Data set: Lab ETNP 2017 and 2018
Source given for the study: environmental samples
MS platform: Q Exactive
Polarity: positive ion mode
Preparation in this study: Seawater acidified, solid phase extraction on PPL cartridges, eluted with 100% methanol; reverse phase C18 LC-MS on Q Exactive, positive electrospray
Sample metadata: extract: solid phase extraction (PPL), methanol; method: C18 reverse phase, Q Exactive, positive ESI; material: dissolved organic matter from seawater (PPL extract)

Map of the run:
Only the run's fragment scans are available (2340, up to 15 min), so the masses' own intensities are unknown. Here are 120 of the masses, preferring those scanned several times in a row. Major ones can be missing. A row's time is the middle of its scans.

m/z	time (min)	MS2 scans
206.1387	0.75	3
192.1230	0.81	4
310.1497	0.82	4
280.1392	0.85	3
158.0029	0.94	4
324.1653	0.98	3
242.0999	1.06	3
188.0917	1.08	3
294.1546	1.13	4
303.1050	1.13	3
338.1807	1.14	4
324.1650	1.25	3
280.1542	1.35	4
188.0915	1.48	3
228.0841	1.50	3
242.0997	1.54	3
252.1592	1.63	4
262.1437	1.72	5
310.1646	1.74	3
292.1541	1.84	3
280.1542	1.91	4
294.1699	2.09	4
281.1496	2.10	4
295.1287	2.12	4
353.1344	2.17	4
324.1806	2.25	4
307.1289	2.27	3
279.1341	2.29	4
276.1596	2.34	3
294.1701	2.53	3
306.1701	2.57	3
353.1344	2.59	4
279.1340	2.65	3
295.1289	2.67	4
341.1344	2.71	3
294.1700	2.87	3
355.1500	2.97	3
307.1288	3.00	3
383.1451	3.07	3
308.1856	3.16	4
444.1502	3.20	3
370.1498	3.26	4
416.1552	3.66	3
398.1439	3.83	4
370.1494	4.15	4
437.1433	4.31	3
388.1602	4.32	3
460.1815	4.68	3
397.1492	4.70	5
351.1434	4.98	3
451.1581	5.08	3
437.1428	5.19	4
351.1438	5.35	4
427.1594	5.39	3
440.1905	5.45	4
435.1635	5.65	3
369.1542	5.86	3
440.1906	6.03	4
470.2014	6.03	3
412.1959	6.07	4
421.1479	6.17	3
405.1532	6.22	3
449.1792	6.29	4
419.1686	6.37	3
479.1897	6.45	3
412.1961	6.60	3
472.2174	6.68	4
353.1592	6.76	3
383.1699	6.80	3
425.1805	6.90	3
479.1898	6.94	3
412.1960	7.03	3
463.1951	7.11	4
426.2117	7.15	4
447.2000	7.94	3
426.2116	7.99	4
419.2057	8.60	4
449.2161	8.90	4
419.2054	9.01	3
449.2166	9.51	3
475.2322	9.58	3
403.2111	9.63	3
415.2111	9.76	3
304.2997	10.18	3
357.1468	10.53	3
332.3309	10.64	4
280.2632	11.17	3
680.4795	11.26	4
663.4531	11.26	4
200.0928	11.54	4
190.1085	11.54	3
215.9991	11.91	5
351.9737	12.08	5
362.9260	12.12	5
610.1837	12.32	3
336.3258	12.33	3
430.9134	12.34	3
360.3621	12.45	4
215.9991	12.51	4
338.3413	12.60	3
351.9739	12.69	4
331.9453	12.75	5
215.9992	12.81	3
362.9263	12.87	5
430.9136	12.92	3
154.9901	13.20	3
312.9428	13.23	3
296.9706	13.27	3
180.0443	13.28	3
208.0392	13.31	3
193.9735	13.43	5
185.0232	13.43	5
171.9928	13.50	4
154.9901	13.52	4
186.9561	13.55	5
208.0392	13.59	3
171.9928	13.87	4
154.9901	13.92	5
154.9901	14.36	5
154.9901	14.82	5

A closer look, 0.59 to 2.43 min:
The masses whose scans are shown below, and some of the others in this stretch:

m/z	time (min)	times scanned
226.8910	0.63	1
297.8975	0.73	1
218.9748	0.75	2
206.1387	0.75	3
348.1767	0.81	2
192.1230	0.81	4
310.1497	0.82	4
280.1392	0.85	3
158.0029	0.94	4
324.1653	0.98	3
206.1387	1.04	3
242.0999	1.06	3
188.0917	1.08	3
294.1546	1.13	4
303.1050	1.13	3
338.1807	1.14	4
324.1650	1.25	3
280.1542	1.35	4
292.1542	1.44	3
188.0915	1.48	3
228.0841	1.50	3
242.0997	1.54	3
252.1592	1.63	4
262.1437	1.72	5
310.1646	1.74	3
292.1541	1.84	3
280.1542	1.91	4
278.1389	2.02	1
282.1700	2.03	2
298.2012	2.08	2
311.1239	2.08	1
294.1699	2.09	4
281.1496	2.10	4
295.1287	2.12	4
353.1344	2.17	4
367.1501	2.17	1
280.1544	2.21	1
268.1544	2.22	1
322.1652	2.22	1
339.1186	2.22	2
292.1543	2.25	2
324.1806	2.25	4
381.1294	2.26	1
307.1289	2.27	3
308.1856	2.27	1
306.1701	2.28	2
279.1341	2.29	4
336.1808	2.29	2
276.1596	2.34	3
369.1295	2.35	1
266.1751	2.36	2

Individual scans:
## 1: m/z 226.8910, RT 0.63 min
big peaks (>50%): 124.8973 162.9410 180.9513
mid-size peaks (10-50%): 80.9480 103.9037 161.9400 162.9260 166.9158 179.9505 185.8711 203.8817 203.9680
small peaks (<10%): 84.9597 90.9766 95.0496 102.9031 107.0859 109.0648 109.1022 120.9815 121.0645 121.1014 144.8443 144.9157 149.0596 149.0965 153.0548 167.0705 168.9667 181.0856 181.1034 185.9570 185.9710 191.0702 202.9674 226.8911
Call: Likely inorganic or metal-containing ion. Estimated probability 0.80.

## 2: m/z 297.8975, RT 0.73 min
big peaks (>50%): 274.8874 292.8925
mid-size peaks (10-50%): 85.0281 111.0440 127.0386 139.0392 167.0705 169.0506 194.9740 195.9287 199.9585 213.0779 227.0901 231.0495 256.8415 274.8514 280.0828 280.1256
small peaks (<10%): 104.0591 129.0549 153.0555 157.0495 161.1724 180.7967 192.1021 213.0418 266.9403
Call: Low-mass fragments fit 85.0281 C4H5O2+. No confident formula. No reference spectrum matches.

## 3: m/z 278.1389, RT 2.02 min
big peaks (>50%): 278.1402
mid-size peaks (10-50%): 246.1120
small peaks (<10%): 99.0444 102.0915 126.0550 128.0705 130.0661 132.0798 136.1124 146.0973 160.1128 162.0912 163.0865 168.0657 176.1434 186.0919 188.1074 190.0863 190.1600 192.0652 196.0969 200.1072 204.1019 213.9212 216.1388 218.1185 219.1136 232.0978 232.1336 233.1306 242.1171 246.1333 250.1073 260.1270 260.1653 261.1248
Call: Ion C15H20NO4+, likely [M+H]+ of C15H19NO4; structure open. Estimated probability 0.83.
Peaks:
  99.0444 = C5H7O2+
  102.0915 = C5H12NO+
  126.0550 = C6H8NO2+
  128.0705 = C6H10NO2+
  130.0661 = C9H8N+
  136.1124 = C9H14N+
  146.0973 = C10H12N+
  160.1128 = C11H14N+
  162.0912 = C10H12NO+
  168.0657 = C8H10NO3+
  176.1434 = C12H18N+
  186.0919 = C12H12NO+ (C3H8O3 lost)
  188.1074 = C12H14NO+ (C3H6O3 lost)
  190.0863 = C11H12NO2+ (C4H8O2 lost)
  190.1600 = C13H20N+ (C2O4 lost)
  192.0652 = C10H10NO3+ (C5H10O lost)
  196.0969 = C10H14NO3+ (C5H6O lost)
  200.1072 = C13H14NO+ (C2H6O3 lost)
  204.1019 = C12H14NO2+ (C3H6O2 lost)
  216.1388 = C14H18NO+ (CH2O3 lost)
  218.1185 = C13H16NO2+ (C2H4O2 lost)
  232.0978 = C13H14NO3+ (C2H6O lost)
  232.1336 = C14H18NO2+ (CH2O2 lost)
  242.1171 = C15H16NO2+ (2 H2O lost)
  246.1120 = C14H16NO3+ (CH4O lost)
  250.1073 = C13H16NO4+ (C2H4 lost)
  278.1402 = C15H20NO4+ (precursor)

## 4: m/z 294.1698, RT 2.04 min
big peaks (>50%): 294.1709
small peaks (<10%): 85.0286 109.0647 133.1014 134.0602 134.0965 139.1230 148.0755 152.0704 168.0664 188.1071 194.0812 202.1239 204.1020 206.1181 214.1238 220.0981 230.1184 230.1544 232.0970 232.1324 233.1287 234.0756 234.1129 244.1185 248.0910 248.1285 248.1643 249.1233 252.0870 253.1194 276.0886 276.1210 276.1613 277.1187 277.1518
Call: Best ion formula, uncertain: C16H24NO4+.

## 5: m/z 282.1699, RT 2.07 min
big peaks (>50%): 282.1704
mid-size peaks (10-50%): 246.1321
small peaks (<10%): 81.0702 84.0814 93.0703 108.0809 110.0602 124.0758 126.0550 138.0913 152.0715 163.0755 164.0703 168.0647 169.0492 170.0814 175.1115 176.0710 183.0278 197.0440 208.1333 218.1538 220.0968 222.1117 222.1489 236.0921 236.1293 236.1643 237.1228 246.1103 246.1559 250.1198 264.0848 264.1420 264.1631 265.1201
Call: Best ion formula, uncertain: C15H24NO4+.

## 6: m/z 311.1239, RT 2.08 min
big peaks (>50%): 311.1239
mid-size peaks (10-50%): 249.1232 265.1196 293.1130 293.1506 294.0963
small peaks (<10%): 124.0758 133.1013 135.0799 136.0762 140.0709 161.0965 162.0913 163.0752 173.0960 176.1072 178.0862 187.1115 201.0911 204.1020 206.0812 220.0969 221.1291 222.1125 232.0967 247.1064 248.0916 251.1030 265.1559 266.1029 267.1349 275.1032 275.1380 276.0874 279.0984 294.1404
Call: Ion C14H19N2O6+, likely [M+H]+ of C14H18N2O6; structure open. Estimated probability 0.84.
Peaks:
  124.0758 = C7H10NO+
  133.1013 = C10H13+
  135.0799 = C9H11O+
  136.0762 = C8H10NO+
  140.0709 = C7H10NO2+
  161.0965 = C11H13O+
  162.0913 = C10H12NO+
  163.0752 = C10H11O2+
  173.0960 = C12H13O+
  176.1072 = C11H14NO+
  178.0862 = C10H12NO2+
  187.1115 = C13H15O+
  201.0911 = C13H13O2+
  204.1020 = C12H14NO2+
  206.0812 = C11H12NO3+
  220.0969 = C12H14NO3+ (C2H5NO3 lost)
  221.1291 = C12H17N2O2+ (C2H2O4 lost)
  222.1125 = C12H16NO3+ (C2H3NO3 lost)
  232.0967 = C13H14NO3+ (CH5NO3 lost)
  248.0916 = C13H14NO4+ (CH5NO2 lost)
  249.1232 = C13H17N2O3+ (CH2O3 lost)
  251.1030 = C12H15N2O4+ (C2H4O2 lost)
  266.1029 = C13H16NO5+ (CH3NO lost)
  267.1349 = C13H19N2O4+ (CO2 lost)
  275.1032 = C14H15N2O4+ (2 H2O lost)
  276.0874 = C14H14NO5+ (H2O + NH3 lost)
  279.0984 = C13H15N2O5+ (CH4O lost)
  293.1130 = C14H17N2O5+ (H2O lost)
  294.0963 = C14H16NO6+ (NH3 lost)
  311.1239 = C14H19N2O6+ (precursor)

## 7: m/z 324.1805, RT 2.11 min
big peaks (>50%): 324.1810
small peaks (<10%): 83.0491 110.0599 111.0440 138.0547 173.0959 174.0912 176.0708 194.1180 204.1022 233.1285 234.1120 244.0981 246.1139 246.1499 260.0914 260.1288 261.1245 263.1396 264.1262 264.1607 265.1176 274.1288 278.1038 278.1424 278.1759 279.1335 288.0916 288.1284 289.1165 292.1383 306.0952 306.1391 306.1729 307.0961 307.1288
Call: Best ion formula, uncertain: C17H26NO5+.

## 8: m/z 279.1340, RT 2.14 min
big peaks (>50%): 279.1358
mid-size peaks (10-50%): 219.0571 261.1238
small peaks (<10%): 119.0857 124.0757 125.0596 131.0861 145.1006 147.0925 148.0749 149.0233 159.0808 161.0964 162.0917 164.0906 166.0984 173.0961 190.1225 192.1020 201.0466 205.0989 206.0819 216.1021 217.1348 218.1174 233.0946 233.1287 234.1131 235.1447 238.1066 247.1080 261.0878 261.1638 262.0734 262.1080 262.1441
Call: Precursor loses H2O to 261.1238, CH2O2 to 233.1287. Low-mass fragments fit 125.0596 C7H9O2+, 124.0757 C7H10NO+. No confident formula. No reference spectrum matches.

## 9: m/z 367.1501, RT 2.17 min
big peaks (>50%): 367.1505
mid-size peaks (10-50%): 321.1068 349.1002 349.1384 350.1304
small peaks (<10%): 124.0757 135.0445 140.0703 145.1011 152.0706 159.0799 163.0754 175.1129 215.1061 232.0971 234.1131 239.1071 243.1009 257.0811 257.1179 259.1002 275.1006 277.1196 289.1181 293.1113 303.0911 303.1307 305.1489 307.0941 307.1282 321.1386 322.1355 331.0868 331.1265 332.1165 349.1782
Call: Best ion formula, uncertain: C17H23N2O7+. This ion alone may not settle the call. Estimated probability 0.52.
Peaks:
  124.0757 = C7H10NO+
  135.0445 = C8H7O2+
  140.0703 = C7H10NO2+
  145.1011 = C11H13+
  152.0706 = C8H10NO2+
  159.0799 = C11H11O+
  163.0754 = C10H11O2+
  215.1061 = C14H15O2+
  232.0971 = C13H14NO3+
  234.1131 = C13H16NO3+
  239.1071 = C16H15O2+
  243.1009 = C15H15O3+
  257.0811 = C15H13O4+
  257.1179 = C16H17O3+
  275.1006 = C11H17NO7+•
  289.1181 = C15H17N2O4+ (C2H6O3 lost)
  303.1307 = C13H21NO7+•
  305.1489 = C16H21N2O4+ (CH2O3 lost)
  307.1282 = C15H19N2O5+ (C2H4O2 lost)
  349.1384 = C17H21N2O6+ (H2O lost)
  367.1505 = C17H23N2O7+ (precursor)

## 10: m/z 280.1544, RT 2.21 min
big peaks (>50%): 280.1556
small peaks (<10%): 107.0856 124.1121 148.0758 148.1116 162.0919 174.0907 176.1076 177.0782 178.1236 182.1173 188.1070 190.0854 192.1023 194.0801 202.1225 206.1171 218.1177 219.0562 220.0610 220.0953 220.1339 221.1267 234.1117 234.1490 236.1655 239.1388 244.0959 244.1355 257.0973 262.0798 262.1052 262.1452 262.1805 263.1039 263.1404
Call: Best ion formula, uncertain: C15H22NO4+.

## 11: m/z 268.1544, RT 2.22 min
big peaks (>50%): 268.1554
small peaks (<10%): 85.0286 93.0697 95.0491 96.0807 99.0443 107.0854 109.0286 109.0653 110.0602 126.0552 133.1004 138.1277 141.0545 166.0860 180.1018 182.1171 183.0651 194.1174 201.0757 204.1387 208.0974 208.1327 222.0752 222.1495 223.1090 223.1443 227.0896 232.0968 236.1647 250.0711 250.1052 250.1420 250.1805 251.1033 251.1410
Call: Best ion formula, uncertain: C14H22NO4+. Estimated probability 0.79.
Possible structures for C14H21NO4 [M+H]+ (probability):
  O=C(O)CCCCCN1C(=O)C2CCCCC2C1=O 0.05
  Aspersitin, CCC(C)C(=O)C1=C(N)C(C)(O)C(=O)C(C)=C1OC 0.05
  something else 0.90
Peaks:
  85.0286 = C4H5O2+
  93.0697 = C7H9+
  95.0491 = C6H7O+
  96.0807 = C6H10N+
  99.0443 = C5H7O2+
  107.0854 = C8H11+
  109.0286 = C6H5O2+
  109.0653 = C7H9O+
  110.0602 = C6H8NO+
  126.0552 = C6H8NO2+
  133.1004 = C10H13+
  138.1277 = C9H16N+
  141.0545 = C7H9O3+
  166.0860 = C9H12NO2+
  180.1018 = C10H14NO2+ (C4H8O2 lost)
  182.1171 = C10H16NO2+ (C4H6O2 lost)
  183.0651 = C9H11O4+ (C5H11N lost)
  194.1174 = C11H16NO2+ (C3H6O2 lost)
  204.1387 = C13H18NO+ (CH2O2 + H2O lost)
  208.0974 = C11H14NO3+ (C3H8O lost)
  208.1327 = C12H18NO2+ (C2H4O2 lost)
  222.1495 = C13H20NO2+ (CH2O2 lost)
  268.1554 = C14H22NO4+ (precursor)

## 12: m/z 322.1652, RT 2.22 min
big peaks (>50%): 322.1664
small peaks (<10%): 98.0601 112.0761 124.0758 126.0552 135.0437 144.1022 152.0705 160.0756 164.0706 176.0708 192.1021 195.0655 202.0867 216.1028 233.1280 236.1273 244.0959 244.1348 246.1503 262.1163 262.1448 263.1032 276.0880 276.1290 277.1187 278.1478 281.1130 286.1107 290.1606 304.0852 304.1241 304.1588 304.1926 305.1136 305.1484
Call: Best ion formula, uncertain: C17H24NO5+. A better scan would help confirm this.

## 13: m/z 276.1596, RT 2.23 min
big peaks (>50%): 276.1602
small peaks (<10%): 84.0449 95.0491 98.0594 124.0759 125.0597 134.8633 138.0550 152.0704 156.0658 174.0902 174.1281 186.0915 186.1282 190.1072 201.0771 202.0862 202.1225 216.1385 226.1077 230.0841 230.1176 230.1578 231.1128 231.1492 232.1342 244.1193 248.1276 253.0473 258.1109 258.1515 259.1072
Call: Best ion formula, uncertain: C16H22NO3+. Estimated probability 0.81.
Possible structures for C16H21NO3 [M+H]+ (probability):
  Annotine, CC12CC34C5CCCN3CC=CC4(O)C1CC5OC2=O 0.18
  something else 0.82
Peaks:
  84.0449 = C4H6NO+
  95.0491 = C6H7O+
  98.0594 = C5H8NO+
  124.0759 = C7H10NO+
  125.0597 = C7H9O2+
  138.0550 = C7H8NO2+
  152.0704 = C8H10NO2+
  156.0658 = C7H10NO3+
  174.1281 = C12H16N+
  186.0915 = C12H12NO+ (C4H10O2 lost)
  186.1282 = C13H16N+ (C3H6O3 lost)
  202.0862 = C12H12NO2+ (C4H10O lost)
  202.1225 = C13H16NO+ (C3H6O2 lost)
  216.1385 = C14H18NO+ (C2H4O2 lost)
  230.1176 = C14H16NO2+ (C2H6O lost)
  232.1342 = C14H18NO2+ (C2H4O lost)
  248.1276 = C14H18NO3+ (C2H4 lost)
  276.1602 = C16H22NO3+ (precursor)

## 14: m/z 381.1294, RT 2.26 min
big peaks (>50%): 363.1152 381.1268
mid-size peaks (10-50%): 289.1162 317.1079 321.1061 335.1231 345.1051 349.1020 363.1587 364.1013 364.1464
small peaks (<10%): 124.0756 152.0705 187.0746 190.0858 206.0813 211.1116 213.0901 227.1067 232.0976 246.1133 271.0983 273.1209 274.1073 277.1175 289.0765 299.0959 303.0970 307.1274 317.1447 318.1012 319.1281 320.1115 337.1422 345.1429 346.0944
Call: Precursor loses CH2O2 to 335.1231. Low-mass fragments fit 152.0705 C8H10NO2+, 124.0756 C7H10NO+. No confident formula. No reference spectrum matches.

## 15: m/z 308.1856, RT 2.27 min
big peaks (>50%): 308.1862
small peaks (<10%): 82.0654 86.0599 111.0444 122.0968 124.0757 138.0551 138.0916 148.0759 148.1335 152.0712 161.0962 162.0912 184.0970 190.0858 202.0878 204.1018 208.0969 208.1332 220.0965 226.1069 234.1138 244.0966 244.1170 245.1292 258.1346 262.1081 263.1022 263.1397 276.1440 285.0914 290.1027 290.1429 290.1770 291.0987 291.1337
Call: Best ion formula, uncertain: C17H26NO4+. A better scan would help confirm this.

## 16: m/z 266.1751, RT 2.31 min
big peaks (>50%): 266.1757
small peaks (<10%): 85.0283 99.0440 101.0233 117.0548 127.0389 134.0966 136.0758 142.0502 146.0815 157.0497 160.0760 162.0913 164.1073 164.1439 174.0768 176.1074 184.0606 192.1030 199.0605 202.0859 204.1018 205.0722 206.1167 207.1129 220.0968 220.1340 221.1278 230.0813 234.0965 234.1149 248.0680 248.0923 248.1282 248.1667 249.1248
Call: The ion is C15H24NO3+. A better scan would help confirm this.

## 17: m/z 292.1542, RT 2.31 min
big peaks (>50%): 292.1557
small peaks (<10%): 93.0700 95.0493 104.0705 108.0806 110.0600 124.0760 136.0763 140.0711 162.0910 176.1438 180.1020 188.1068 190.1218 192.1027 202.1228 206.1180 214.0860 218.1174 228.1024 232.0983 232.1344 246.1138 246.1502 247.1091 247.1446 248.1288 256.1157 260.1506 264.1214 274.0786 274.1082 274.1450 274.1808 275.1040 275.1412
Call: Ion C16H22NO4+, likely [M+H]+ of C16H21NO4; structure open.

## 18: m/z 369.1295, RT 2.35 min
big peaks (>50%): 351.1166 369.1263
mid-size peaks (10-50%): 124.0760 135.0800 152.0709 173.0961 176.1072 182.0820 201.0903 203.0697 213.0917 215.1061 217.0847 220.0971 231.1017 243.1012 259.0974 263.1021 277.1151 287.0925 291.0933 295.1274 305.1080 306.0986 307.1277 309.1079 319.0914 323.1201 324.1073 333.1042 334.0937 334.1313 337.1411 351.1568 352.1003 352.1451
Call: Precursor loses H2O + NH3 to 334.0937, CH3NO to 324.1073, C2H4O2 to 309.1079. Low-mass fragments fit 152.0709 C8H10NO2+, 135.0800 C9H11O+, 124.0760 C7H10NO+. No confident formula. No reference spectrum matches.

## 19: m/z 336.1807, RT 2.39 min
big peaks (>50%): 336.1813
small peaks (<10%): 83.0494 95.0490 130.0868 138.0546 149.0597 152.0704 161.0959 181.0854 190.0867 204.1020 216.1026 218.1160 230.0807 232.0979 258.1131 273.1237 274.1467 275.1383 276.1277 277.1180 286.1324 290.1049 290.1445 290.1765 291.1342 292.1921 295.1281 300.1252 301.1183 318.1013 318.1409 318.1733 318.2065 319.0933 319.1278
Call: Best ion formula, uncertain: C18H26NO5+.

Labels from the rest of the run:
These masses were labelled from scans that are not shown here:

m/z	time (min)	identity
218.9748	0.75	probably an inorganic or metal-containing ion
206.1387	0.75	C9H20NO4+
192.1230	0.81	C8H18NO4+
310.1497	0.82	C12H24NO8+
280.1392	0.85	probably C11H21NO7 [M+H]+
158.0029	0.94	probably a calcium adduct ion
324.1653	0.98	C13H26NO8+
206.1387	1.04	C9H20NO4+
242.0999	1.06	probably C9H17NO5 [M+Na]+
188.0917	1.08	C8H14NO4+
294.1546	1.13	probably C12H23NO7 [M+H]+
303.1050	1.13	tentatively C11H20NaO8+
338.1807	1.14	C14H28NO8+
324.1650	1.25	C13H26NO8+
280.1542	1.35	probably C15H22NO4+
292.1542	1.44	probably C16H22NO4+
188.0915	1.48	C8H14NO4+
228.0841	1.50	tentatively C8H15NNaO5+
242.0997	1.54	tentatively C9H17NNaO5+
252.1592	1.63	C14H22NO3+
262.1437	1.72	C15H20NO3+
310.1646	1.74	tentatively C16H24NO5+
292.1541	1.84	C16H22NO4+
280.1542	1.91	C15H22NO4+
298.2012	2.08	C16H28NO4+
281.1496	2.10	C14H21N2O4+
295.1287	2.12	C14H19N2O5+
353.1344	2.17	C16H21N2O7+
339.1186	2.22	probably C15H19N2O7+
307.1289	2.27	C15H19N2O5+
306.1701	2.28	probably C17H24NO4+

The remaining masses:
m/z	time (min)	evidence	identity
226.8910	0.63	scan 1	probably an inorganic or metal-containing ion
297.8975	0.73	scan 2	no label
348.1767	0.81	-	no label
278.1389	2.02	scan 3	probably C15H19NO4 [M+H]+
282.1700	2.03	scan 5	tentatively C15H24NO4+
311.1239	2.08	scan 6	probably C14H18N2O6 [M+H]+
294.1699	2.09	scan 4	tentatively C16H24NO4+
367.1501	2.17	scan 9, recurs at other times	tentatively C17H23N2O7+ (perhaps background, or a peak's tail)
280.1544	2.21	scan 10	tentatively C15H22NO4+
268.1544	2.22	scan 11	tentatively C14H22NO4+
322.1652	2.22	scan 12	tentatively C17H24NO5+
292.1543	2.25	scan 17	probably C16H21NO4 [M+H]+
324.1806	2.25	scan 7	tentatively C17H26NO5+
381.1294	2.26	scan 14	no label
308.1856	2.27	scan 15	tentatively C17H26NO4+
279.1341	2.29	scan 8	no label
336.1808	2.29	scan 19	tentatively C18H26NO5+
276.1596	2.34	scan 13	tentatively C16H22NO3+
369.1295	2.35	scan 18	no label
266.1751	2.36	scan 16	probably C15H24NO3+